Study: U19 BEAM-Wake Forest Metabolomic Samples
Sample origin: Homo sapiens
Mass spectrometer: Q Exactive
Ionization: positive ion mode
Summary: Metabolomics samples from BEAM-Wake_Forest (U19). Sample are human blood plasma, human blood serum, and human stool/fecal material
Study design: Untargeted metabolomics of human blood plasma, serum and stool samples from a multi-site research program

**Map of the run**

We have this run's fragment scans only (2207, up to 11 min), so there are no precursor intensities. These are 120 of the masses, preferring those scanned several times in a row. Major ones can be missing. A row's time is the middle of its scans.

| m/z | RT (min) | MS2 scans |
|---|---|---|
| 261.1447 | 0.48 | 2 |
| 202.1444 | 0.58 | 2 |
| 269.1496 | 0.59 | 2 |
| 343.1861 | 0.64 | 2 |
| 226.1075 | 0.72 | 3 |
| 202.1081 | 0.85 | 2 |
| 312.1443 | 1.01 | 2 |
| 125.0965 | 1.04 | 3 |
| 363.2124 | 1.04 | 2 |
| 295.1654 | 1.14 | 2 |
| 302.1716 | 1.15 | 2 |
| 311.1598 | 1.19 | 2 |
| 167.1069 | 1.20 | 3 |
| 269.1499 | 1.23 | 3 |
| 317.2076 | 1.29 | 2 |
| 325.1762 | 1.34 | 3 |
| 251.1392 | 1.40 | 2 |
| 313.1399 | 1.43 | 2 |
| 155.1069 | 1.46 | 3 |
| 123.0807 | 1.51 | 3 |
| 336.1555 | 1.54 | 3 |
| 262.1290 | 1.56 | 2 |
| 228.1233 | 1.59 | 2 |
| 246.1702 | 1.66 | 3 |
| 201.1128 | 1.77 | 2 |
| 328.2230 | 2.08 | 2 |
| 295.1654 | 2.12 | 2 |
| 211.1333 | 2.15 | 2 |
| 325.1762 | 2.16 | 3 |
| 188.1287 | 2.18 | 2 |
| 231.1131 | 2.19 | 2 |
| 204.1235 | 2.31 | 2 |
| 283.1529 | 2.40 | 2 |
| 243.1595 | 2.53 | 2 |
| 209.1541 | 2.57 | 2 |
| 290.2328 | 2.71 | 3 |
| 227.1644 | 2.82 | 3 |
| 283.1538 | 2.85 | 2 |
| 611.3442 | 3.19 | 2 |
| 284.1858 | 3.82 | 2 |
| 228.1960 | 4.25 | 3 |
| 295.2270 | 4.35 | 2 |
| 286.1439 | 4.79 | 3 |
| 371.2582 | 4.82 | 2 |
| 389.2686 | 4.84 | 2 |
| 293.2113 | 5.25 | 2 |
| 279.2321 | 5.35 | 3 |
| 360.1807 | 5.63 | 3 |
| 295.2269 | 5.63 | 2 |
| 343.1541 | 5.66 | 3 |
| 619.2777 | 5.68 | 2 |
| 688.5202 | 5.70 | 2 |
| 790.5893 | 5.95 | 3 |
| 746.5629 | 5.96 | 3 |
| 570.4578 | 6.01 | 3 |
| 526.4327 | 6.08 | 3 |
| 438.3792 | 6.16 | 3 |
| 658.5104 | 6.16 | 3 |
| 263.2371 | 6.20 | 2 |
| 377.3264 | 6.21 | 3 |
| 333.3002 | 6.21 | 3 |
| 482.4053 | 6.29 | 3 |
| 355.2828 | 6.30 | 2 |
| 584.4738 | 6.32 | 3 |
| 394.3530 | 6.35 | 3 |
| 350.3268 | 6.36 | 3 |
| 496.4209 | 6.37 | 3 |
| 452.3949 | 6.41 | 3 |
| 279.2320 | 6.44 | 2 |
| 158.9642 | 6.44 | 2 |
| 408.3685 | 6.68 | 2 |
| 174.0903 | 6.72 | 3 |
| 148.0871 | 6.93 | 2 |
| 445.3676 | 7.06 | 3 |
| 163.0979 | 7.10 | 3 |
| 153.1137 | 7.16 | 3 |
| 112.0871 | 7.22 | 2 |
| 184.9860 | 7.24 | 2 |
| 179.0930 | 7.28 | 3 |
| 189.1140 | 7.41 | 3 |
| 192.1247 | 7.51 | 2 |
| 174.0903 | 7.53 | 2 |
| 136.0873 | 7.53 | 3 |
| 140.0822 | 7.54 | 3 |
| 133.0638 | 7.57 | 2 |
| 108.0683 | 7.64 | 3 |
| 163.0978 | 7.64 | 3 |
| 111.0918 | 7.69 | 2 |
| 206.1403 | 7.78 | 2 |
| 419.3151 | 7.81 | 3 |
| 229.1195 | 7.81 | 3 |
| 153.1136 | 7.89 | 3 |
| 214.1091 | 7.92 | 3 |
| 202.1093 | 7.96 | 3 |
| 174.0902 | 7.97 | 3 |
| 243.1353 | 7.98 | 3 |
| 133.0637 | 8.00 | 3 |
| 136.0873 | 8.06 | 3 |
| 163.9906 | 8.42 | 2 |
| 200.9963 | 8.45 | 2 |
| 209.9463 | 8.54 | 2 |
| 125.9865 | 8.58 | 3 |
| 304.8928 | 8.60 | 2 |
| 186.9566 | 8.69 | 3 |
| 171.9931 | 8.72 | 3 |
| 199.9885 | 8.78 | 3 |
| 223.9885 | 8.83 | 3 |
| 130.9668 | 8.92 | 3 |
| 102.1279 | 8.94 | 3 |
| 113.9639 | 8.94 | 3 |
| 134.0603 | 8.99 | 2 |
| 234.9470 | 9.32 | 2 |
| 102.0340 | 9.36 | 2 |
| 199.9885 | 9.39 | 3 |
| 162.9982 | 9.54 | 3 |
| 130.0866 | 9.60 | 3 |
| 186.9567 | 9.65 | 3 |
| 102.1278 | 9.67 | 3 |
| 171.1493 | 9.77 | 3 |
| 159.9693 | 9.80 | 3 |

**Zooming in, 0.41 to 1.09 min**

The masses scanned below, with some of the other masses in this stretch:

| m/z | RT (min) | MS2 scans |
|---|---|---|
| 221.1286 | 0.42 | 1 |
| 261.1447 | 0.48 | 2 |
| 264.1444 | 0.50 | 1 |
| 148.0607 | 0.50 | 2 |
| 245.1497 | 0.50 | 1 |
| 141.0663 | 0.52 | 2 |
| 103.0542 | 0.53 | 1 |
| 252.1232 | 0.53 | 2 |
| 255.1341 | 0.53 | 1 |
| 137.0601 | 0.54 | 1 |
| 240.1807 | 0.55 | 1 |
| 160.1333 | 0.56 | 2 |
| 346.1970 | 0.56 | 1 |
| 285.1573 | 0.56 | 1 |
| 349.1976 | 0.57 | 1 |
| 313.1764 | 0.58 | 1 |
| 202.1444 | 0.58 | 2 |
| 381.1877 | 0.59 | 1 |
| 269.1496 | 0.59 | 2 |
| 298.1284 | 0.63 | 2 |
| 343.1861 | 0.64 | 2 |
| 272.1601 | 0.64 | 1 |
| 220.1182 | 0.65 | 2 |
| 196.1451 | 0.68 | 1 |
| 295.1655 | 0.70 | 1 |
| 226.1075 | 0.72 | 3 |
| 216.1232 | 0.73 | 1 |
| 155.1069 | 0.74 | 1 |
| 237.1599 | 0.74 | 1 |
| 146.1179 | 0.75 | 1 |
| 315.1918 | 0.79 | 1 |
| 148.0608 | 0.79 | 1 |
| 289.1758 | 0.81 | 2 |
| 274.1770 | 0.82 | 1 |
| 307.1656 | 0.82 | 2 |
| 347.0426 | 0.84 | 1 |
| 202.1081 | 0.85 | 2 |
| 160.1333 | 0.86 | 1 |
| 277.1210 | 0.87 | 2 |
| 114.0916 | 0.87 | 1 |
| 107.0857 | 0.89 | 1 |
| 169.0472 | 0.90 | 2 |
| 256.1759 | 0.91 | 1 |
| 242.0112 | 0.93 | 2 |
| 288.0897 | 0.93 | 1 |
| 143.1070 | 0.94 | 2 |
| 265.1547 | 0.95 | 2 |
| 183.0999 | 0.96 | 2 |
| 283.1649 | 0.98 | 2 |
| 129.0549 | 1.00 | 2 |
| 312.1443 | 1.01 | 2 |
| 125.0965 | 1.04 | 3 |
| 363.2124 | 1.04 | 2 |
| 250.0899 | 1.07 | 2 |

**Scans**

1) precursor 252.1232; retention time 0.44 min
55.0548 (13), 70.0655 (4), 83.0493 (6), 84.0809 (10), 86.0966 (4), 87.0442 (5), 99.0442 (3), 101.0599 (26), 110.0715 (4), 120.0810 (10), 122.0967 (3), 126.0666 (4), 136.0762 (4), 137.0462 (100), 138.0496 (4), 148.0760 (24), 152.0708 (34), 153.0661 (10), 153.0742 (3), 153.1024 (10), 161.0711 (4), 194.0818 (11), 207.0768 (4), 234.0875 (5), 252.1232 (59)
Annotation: Tentative composition C13H18NO4+. Estimated probability 0.77.
Peaks: 252.1232: precursor; 194.0818: C10H12NO3+; 152.0708: C8H10NO2+; 148.0760: C9H10NO+; 136.0762: C8H10NO+; 120.0810: C8H10N+; 101.0599: C5H9O2+; 87.0442: C4H7O2+; 86.0966: C5H12N+; 84.0809: C5H10N+; 83.0493: C5H7O+; 55.0548: C4H7+

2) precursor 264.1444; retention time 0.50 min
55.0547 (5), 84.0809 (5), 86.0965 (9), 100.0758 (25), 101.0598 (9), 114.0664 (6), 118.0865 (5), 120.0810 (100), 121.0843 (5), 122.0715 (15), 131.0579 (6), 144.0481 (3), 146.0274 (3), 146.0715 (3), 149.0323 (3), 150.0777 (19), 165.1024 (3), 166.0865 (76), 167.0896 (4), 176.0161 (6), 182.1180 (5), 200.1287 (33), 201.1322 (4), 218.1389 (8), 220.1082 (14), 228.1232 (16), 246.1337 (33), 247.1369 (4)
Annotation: Likely formula C11H21NO6 ([M+H]+, ion C11H22NO6+). Estimated probability 0.83. Likely class: Carboxylic acids and derivatives.
Peaks: 246.1337: C11H20NO5+; 228.1232: C11H18NO4+; 218.1389: C10H20NO4+; 200.1287: C10H18NO3+; 182.1180: C10H16NO2+; 166.0865: C9H12NO2+; 120.0810: C8H10N+; 118.0865: C5H12NO2+; 101.0598: C5H9O2+; 100.0758: C5H10NO+; 86.0965: C5H12N+; 84.0809: C5H10N+; 55.0547: C4H7+

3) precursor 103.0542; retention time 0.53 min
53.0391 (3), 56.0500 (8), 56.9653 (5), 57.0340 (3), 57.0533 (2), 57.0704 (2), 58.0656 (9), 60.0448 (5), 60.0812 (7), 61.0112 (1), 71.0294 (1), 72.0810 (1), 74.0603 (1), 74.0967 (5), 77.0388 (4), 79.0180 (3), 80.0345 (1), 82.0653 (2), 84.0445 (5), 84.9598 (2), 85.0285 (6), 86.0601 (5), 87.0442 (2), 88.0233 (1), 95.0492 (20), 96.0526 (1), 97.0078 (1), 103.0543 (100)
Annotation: Ion formula C8H7+; adduct and structure open. This ion alone may not settle the call.

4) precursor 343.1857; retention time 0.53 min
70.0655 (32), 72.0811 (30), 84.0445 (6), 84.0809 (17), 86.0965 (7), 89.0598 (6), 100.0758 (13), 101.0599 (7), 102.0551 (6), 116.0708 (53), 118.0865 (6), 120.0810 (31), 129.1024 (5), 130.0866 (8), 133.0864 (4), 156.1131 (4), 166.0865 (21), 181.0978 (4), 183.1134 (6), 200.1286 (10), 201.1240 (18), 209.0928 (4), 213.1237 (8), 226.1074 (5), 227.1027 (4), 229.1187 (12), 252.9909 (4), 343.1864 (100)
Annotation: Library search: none. Ranked ion formulas (unconfirmed): C16H27N2O6+ 0.22. Small ions: 156.1131 C7H14N3O+, 133.0864 C6H13O3+, 130.0866 C6H12NO2+, 129.1024 C6H13N2O+, 120.0810 C8H10N+, 118.0865 C5H12NO2+, 116.0708 C5H10NO2+, 102.0551 C4H8NO2+, 101.0599 C5H9O2+, 100.0758 C5H10NO+, 89.0598 C4H9O2+, 86.0965 C5H12N+, 84.0809 C5H10N+, 84.0445 C4H6NO+, 72.0811 C4H10N+, 70.0655 C4H8N+.

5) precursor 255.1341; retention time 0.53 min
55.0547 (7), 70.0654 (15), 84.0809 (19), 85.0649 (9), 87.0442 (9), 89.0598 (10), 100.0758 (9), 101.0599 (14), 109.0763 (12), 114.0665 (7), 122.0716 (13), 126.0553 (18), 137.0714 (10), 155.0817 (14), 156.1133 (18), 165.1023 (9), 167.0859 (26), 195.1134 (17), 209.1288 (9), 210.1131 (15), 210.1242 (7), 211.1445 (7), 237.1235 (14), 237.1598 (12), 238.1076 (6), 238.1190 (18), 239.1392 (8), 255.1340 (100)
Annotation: Likely formula C12H18N2O4 ([M+H]+, ion C12H19N2O4+). Estimated probability 0.84.
Peaks: 255.1340: precursor; 238.1076: C12H16NO4+; 237.1235: C12H17N2O3+; 211.1445: C11H19N2O2+; 210.1131: C11H16NO3+; 209.1288: C11H17N2O2+; 195.1134: C10H15N2O2+; 165.1023: C9H13N2O+; 155.0817: C7H11N2O2+; 137.0714: C7H9N2O+; 126.0553: C6H8NO2+; 109.0763: C6H9N2+; 101.0599: C5H9O2+; 100.0758: C5H10NO+; 89.0598: C4H9O2+; 87.0442: C4H7O2+; 85.0649: C5H9O+; 84.0809: C5H10N+; 70.0654: C4H8N+; 55.0547: C4H7+

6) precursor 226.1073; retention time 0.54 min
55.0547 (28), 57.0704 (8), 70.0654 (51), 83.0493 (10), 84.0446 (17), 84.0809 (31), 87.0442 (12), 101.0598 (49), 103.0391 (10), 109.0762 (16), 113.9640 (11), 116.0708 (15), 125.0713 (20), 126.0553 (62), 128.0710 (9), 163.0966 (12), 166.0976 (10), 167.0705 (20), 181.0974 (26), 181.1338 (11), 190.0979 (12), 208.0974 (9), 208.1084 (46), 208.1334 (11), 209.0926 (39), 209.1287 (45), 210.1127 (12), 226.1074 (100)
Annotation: Tentative composition C11H16NO4+. Estimated probability 0.87.
Peaks: 226.1074: precursor; 208.0974: C11H14NO3+; 167.0705: C9H11O3+; 128.0710: C6H10NO2+; 126.0553: C6H8NO2+; 116.0708: C5H10NO2+; 103.0391: C4H7O3+; 101.0598: C5H9O2+; 87.0442: C4H7O2+; 84.0809: C5H10N+; 84.0446: C4H6NO+; 83.0493: C5H7O+; 70.0654: C4H8N+; 57.0704: C4H9+; 55.0547: C4H7+

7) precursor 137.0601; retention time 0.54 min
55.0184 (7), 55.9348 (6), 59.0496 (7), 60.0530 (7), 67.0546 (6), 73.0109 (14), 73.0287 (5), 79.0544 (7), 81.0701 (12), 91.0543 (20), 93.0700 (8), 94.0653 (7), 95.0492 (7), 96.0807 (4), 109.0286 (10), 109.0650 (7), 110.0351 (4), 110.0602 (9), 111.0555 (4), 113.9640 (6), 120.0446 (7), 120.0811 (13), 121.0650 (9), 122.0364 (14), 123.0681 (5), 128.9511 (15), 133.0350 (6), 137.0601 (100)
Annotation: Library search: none. Formula: undetermined. Neutral losses: CO to 109.0650, C2H4 to 109.0286, CO2 to 93.0700, CH2O2 to 91.0543. Small ions: 121.0650 C8H9O+, 110.0351 C4H4N3O+, 109.0650 C7H9O+, 109.0286 C6H5O2+, 95.0492 C6H7O+, 93.0700 C7H9+, 91.0543 C7H7+, 81.0701 C6H9+, 79.0544 C6H7+, 67.0546 C5H7+, 59.0496 C3H7O+, 55.0184 C3H3O+.

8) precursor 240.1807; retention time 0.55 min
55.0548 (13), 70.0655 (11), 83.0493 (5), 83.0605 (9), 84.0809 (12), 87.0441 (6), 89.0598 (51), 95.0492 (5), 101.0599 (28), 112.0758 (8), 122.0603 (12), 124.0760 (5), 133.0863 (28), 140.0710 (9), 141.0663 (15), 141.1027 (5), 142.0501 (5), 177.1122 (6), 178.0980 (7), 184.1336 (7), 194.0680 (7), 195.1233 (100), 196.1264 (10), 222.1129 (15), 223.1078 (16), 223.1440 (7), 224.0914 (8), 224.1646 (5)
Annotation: Tentative composition C10H26NO5+. Estimated probability 0.60.
Peaks: 195.1233: C8H19O5+; 177.1122: C8H17O4+; 101.0599: C5H9O2+; 95.0492: C6H7O+; 89.0598: C4H9O2+; 87.0441: C4H7O2+; 83.0493: C5H7O+; 55.0548: C4H7+
Chance of each structure for C10H22O5 [M+NH4]+: 11% 3,6,9,12-Tetraoxatetradecan-1-ol, CCOCCOCCOCCOCCO; 89% none of these

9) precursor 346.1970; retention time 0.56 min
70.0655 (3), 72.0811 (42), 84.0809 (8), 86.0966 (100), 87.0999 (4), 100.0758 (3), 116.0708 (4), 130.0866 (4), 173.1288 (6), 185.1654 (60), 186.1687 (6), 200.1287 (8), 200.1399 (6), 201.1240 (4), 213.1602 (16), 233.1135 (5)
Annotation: Likely formula C15H27N3O6 ([M+H]+, ion C15H28N3O6+). Estimated probability 0.96. Likely class: Polypeptides.
Peaks: 233.1135: C9H17N2O5+; 213.1602: C11H21N2O2+; 200.1399: C9H18N3O2+; 200.1287: C10H18NO3+; 185.1654: C10H21N2O+; 173.1288: C8H17N2O2+; 130.0866: C6H12NO2+; 86.0966: C5H12N+; 84.0809: C5H10N+; 72.0811: C4H10N+
Chance of each structure for C15H27N3O6 [M+H]+: 11% Val-Leu-Asp, CC(C)CC(NC(=O)C(N)C(C)C)C(=O)NC(CC(=O)O)C(=O)O; 5% Val-Ile-Asp, CCC(C)C(NC(=O)C(N)C(C)C)C(=O)NC(CC(=O)O)C(=O)O; 3% Leu-Val-Asp, CC(C)CC(N)C(=O)NC(C(=O)NC(CC(=O)O)C(=O)O)C(C)C; 81% none of these

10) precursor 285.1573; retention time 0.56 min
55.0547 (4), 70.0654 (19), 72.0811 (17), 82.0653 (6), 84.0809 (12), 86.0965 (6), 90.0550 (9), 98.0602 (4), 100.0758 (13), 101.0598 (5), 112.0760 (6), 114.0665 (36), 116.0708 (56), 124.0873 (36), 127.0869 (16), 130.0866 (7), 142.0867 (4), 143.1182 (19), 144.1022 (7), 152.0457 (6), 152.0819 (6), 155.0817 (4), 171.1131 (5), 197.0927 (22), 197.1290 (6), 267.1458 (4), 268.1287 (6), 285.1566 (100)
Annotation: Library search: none. Formula: undetermined. Small ions: 171.1131 C8H15N2O2+, 155.0817 C7H11N2O2+, 152.0819 C7H10N3O+, 152.0457 C6H6N3O2+, 144.1022 C7H14NO2+, 143.1182 C7H15N2O+, 142.0867 C7H12NO2+, 130.0866 C6H12NO2+, 127.0869 C6H11N2O+, 124.0873 C6H10N3+, 116.0708 C5H10NO2+, 114.0665 C4H8N3O+, 112.0760 C6H10NO+, 101.0598 C5H9O2+, 100.0758 C5H10NO+, 98.0602 C5H8NO+, 90.0550 C3H8NO2+, 86.0965 C5H12N+, 84.0809 C5H10N+, 82.0653 C5H8N+, 72.0811 C4H10N+, 70.0654 C4H8N+, 55.0547 C4H7+.

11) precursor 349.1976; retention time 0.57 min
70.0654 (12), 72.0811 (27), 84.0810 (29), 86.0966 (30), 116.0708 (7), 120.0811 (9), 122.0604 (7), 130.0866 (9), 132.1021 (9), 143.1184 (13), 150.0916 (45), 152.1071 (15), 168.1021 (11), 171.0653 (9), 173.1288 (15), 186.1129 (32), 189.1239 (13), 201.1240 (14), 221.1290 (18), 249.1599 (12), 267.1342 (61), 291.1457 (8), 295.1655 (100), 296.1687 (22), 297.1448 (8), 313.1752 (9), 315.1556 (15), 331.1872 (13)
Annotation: Likely formula C15H28N2O7 ([M+H]+, ion C15H29N2O7+). Estimated probability 0.88. Likely class: Carboxylic acids and derivatives.
Peaks: 331.1872: C15H27N2O6+; 315.1556: C14H23N2O6+; 297.1448: C14H21N2O5+; 295.1655: C15H23N2O4+; 267.1342: C13H19N2O4+; 249.1599: C14H21N2O2+; 221.1290: C12H17N2O2+; 201.1240: C9H17N2O3+; 189.1239: C8H17N2O3+; 186.1129: C9H16NO3+; 173.1288: C8H17N2O2+; 171.0653: C8H11O4+; 168.1021: C9H14NO2+; 152.1071: C9H14NO+; 150.0916: C9H12NO+; 143.1184: C7H15N2O+; 132.1021: C6H14NO2+; 130.0866: C6H12NO2+; 122.0604: C7H8NO+; 120.0811: C8H10N+; 116.0708: C5H10NO2+; 86.0966: C5H12N+; 84.0810: C5H10N+; 72.0811: C4H10N+; 70.0654: C4H8N+

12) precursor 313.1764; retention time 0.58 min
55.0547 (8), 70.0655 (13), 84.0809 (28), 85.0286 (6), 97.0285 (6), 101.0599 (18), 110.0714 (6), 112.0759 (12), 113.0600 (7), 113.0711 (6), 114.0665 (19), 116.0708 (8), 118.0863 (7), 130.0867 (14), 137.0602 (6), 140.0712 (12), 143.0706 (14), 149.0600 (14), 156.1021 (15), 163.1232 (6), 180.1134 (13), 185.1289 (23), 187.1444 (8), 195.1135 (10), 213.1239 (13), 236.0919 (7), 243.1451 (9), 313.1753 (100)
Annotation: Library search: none. Formula: undetermined. Small ions: 163.1232 C10H15N2+, 156.1021 C8H14NO2+, 143.0706 C7H11O3+, 140.0712 C7H10NO2+, 137.0602 C8H9O2+, 130.0867 C6H12NO2+, 118.0863 C5H12NO2+, 116.0708 C5H10NO2+, 114.0665 C4H8N3O+, 113.0711 C5H9N2O+, 113.0600 C6H9O2+, 112.0759 C6H10NO+, 110.0714 C5H8N3+, 101.0599 C5H9O2+, 97.0285 C5H5O2+, 85.0286 C4H5O2+, 84.0809 C5H10N+, 70.0655 C4H8N+, 55.0547 C4H7+.

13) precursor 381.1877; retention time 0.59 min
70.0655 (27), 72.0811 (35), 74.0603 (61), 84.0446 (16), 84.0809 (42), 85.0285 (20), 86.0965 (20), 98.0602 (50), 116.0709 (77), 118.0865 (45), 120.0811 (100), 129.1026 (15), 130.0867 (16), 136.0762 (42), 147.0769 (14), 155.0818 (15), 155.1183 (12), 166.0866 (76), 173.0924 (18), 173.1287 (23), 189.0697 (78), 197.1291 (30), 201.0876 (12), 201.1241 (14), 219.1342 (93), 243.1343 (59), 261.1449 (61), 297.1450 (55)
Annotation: Likely formula C15H28N2O9 ([M+H]+, ion C15H29N2O9+). Estimated probability 0.81.
Peaks: 297.1450: C14H21N2O5+; 261.1449: C11H21N2O5+; 243.1343: C11H19N2O4+; 219.1342: C9H19N2O4+; 201.1241: C9H17N2O3+; 201.0876: C8H13N2O4+; 197.1291: C10H17N2O2+; 173.1287: C8H17N2O2+; 173.0924: C7H13N2O3+; 166.0866: C9H12NO2+; 155.1183: C8H15N2O+; 155.0818: C7H11N2O2+; 147.0769: C5H11N2O3+; 136.0762: C8H10NO+; 130.0867: C6H12NO2+; 129.1026: C6H13N2O+; 120.0811: C8H10N+; 118.0865: C5H12NO2+; 116.0709: C5H10NO2+; 98.0602: C5H8NO+; 86.0965: C5H12N+; 85.0285: C4H5O2+; 84.0809: C5H10N+; 84.0446: C4H6NO+; 74.0603: C3H8NO+; 72.0811: C4H10N+; 70.0655: C4H8N+

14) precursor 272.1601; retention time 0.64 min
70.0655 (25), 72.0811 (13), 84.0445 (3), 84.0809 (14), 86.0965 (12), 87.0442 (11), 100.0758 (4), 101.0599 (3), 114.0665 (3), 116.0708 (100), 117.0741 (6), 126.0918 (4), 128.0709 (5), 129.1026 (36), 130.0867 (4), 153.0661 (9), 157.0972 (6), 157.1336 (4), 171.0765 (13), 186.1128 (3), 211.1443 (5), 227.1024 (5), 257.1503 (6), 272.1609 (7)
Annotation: Likely formula C12H21N3O4 ([M+H]+, ion C12H22N3O4+). Estimated probability 0.96. Likely class: Carboxylic acids and derivatives.
Peaks: 272.1609: precursor; 227.1024: C10H15N2O4+; 211.1443: C11H19N2O2+; 171.0765: C7H11N2O3+; 157.0972: C7H13N2O2+; 153.0661: C7H9N2O2+; 129.1026: C6H13N2O+; 128.0709: C6H10NO2+; 116.0708: C5H10NO2+; 87.0442: C4H7O2+; 86.0965: C5H12N+; 84.0809: C5H10N+; 72.0811: C4H10N+; 70.0655: C4H8N+
Chance of each structure for C12H21N3O4 [M+H]+: 13% Gly-Val-Pro, CC(C)C(NC(=O)CN)C(=O)N1CCCC1C(=O)O; 4% CCC(C)C(NC(N)=O)C(=O)N1CCCC1C(=O)O (in silico); 83% none of these

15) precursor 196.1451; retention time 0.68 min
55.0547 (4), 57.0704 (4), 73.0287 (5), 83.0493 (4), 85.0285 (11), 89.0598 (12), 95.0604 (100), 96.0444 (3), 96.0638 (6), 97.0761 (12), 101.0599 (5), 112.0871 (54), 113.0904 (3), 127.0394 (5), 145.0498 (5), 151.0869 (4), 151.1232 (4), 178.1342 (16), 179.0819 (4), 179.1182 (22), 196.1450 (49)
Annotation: Likely formula C10H17N3O ([M+H]+, ion C10H18N3O+). Estimated probability 0.97. Likely class: Fatty Acyls.
Peaks: 196.1450: precursor; 179.1182: C10H15N2O+; 178.1342: C10H16N3+; 151.0869: C8H11N2O+; 112.0871: C5H10N3+; 97.0761: C5H9N2+; 95.0604: C5H7N2+

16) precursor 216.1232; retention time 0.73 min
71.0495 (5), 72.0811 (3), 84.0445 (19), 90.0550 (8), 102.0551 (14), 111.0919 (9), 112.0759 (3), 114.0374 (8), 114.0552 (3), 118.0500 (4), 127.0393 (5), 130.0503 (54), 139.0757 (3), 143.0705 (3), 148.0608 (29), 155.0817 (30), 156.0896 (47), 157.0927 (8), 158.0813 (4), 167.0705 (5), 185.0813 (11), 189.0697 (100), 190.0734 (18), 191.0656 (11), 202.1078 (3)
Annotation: Likely formula C10H17NO4 ([M+H]+, ion C10H18NO4+). Some main peaks are unassigned, so the spectrum may be mixed.

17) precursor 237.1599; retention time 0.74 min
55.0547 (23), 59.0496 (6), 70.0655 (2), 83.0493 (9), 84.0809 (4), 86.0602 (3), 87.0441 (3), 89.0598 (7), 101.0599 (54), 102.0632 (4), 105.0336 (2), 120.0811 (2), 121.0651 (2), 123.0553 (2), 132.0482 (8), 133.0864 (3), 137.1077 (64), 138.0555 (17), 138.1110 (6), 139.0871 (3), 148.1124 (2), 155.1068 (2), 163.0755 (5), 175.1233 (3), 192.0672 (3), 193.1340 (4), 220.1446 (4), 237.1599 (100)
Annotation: Ion formula C13H21N2O2+; adduct and structure open. Estimated probability 0.99.
Peaks: 237.1599: precursor; 193.1340: C11H17N2O+; 175.1233: C11H15N2+; 163.0755: C10H11O2+; 139.0871: C7H11N2O+; 138.0555: C7H8NO2+; 137.1077: C8H13N2+; 101.0599: C5H9O2+; 87.0441: C4H7O2+; 86.0602: C4H8NO+; 84.0809: C5H10N+; 83.0493: C5H7O+; 59.0496: C3H7O+; 55.0547: C4H7+

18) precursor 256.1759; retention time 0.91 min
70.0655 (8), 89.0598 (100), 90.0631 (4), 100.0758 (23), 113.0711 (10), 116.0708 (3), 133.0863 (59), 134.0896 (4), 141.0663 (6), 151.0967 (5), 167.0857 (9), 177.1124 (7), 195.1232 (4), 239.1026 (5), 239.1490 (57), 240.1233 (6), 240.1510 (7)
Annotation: Ion formula C10H26NO6+; adduct and structure open. Estimated probability 1.00. Likely class: Organooxygen compounds.
Peaks: 239.1490: C10H23O6+; 177.1124: C8H17O4+; 151.0967: C6H15O4+; 133.0863: C6H13O3+; 89.0598: C4H9O2+

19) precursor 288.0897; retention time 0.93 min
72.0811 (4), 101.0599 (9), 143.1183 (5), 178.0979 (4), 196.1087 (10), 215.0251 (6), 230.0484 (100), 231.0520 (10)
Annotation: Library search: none. Ranked ion formulas (unconfirmed): C15H15ClN3O+ 0.59; C14H15N3O2P+ 0.11; C12H18NO5S+ 0.08. Top candidate: [M+H]+ of C15H14ClN3O.

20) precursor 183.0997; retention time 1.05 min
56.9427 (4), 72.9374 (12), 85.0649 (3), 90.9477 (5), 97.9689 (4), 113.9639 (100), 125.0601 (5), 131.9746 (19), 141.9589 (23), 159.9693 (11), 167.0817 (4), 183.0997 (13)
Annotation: Tentative composition C6H11N6O+. A better scan would help confirm this. Some main peaks are unassigned, so the spectrum may be mixed.

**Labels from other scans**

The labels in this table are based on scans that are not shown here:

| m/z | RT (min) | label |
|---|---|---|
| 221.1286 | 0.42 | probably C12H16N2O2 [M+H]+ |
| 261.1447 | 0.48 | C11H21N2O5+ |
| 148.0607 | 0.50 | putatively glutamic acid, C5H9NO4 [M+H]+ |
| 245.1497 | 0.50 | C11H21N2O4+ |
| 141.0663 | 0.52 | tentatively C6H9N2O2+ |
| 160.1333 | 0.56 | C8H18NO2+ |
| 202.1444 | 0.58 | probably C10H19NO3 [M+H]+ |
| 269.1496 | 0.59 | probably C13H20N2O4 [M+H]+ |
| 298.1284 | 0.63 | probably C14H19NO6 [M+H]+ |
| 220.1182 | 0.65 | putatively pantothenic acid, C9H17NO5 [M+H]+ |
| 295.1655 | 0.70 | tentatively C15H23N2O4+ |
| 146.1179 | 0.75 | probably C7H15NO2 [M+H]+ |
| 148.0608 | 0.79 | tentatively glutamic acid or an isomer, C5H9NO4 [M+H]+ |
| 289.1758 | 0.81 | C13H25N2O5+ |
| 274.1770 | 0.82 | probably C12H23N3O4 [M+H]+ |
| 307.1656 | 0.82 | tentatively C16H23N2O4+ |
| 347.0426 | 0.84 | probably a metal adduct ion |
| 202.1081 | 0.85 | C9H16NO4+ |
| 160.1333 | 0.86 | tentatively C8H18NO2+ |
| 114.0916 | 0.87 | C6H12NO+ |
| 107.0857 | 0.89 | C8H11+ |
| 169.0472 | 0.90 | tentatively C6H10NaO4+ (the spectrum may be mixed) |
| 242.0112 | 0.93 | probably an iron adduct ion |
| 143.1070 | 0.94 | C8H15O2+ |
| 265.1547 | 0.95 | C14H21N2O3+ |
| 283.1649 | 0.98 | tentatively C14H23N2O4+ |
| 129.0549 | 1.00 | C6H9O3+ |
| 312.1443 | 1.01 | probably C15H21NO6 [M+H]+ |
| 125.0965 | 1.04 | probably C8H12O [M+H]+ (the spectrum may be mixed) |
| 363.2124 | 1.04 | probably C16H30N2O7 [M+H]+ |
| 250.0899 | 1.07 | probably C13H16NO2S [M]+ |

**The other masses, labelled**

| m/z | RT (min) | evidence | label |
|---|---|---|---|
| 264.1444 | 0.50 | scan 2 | probably C11H21NO6 [M+H]+ |
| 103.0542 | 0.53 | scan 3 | probably C8H7+ |
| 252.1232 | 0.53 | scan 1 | tentatively C13H18NO4+ |
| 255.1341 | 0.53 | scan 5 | probably C12H18N2O4 [M+H]+ |
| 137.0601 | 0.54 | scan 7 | unknown |
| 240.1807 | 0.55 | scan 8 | tentatively C10H26NO5+ |
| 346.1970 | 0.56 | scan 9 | probably C15H27N3O6 [M+H]+ |
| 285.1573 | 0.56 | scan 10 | unknown |
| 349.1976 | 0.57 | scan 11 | probably C15H28N2O7 [M+H]+ |
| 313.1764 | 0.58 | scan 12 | unknown |
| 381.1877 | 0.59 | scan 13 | probably C15H28N2O9 [M+H]+ |
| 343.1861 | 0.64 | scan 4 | unknown |
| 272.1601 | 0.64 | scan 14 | probably C12H21N3O4 [M+H]+ |
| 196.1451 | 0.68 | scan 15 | probably C10H17N3O [M+H]+ |
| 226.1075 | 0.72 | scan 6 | tentatively C11H16NO4+ |
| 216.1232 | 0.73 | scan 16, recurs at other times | probably C10H17NO4 [M+H]+ (the spectrum may be mixed) (perhaps background, or a peak's tail) |
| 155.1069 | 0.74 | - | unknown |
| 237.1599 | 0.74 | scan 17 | C13H21N2O2+ |
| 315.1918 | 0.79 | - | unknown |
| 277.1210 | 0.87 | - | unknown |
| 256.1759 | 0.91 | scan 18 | C10H26NO6+ |
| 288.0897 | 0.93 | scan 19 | unknown |
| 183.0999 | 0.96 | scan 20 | tentatively C6H11N6O+ (the spectrum may be mixed) |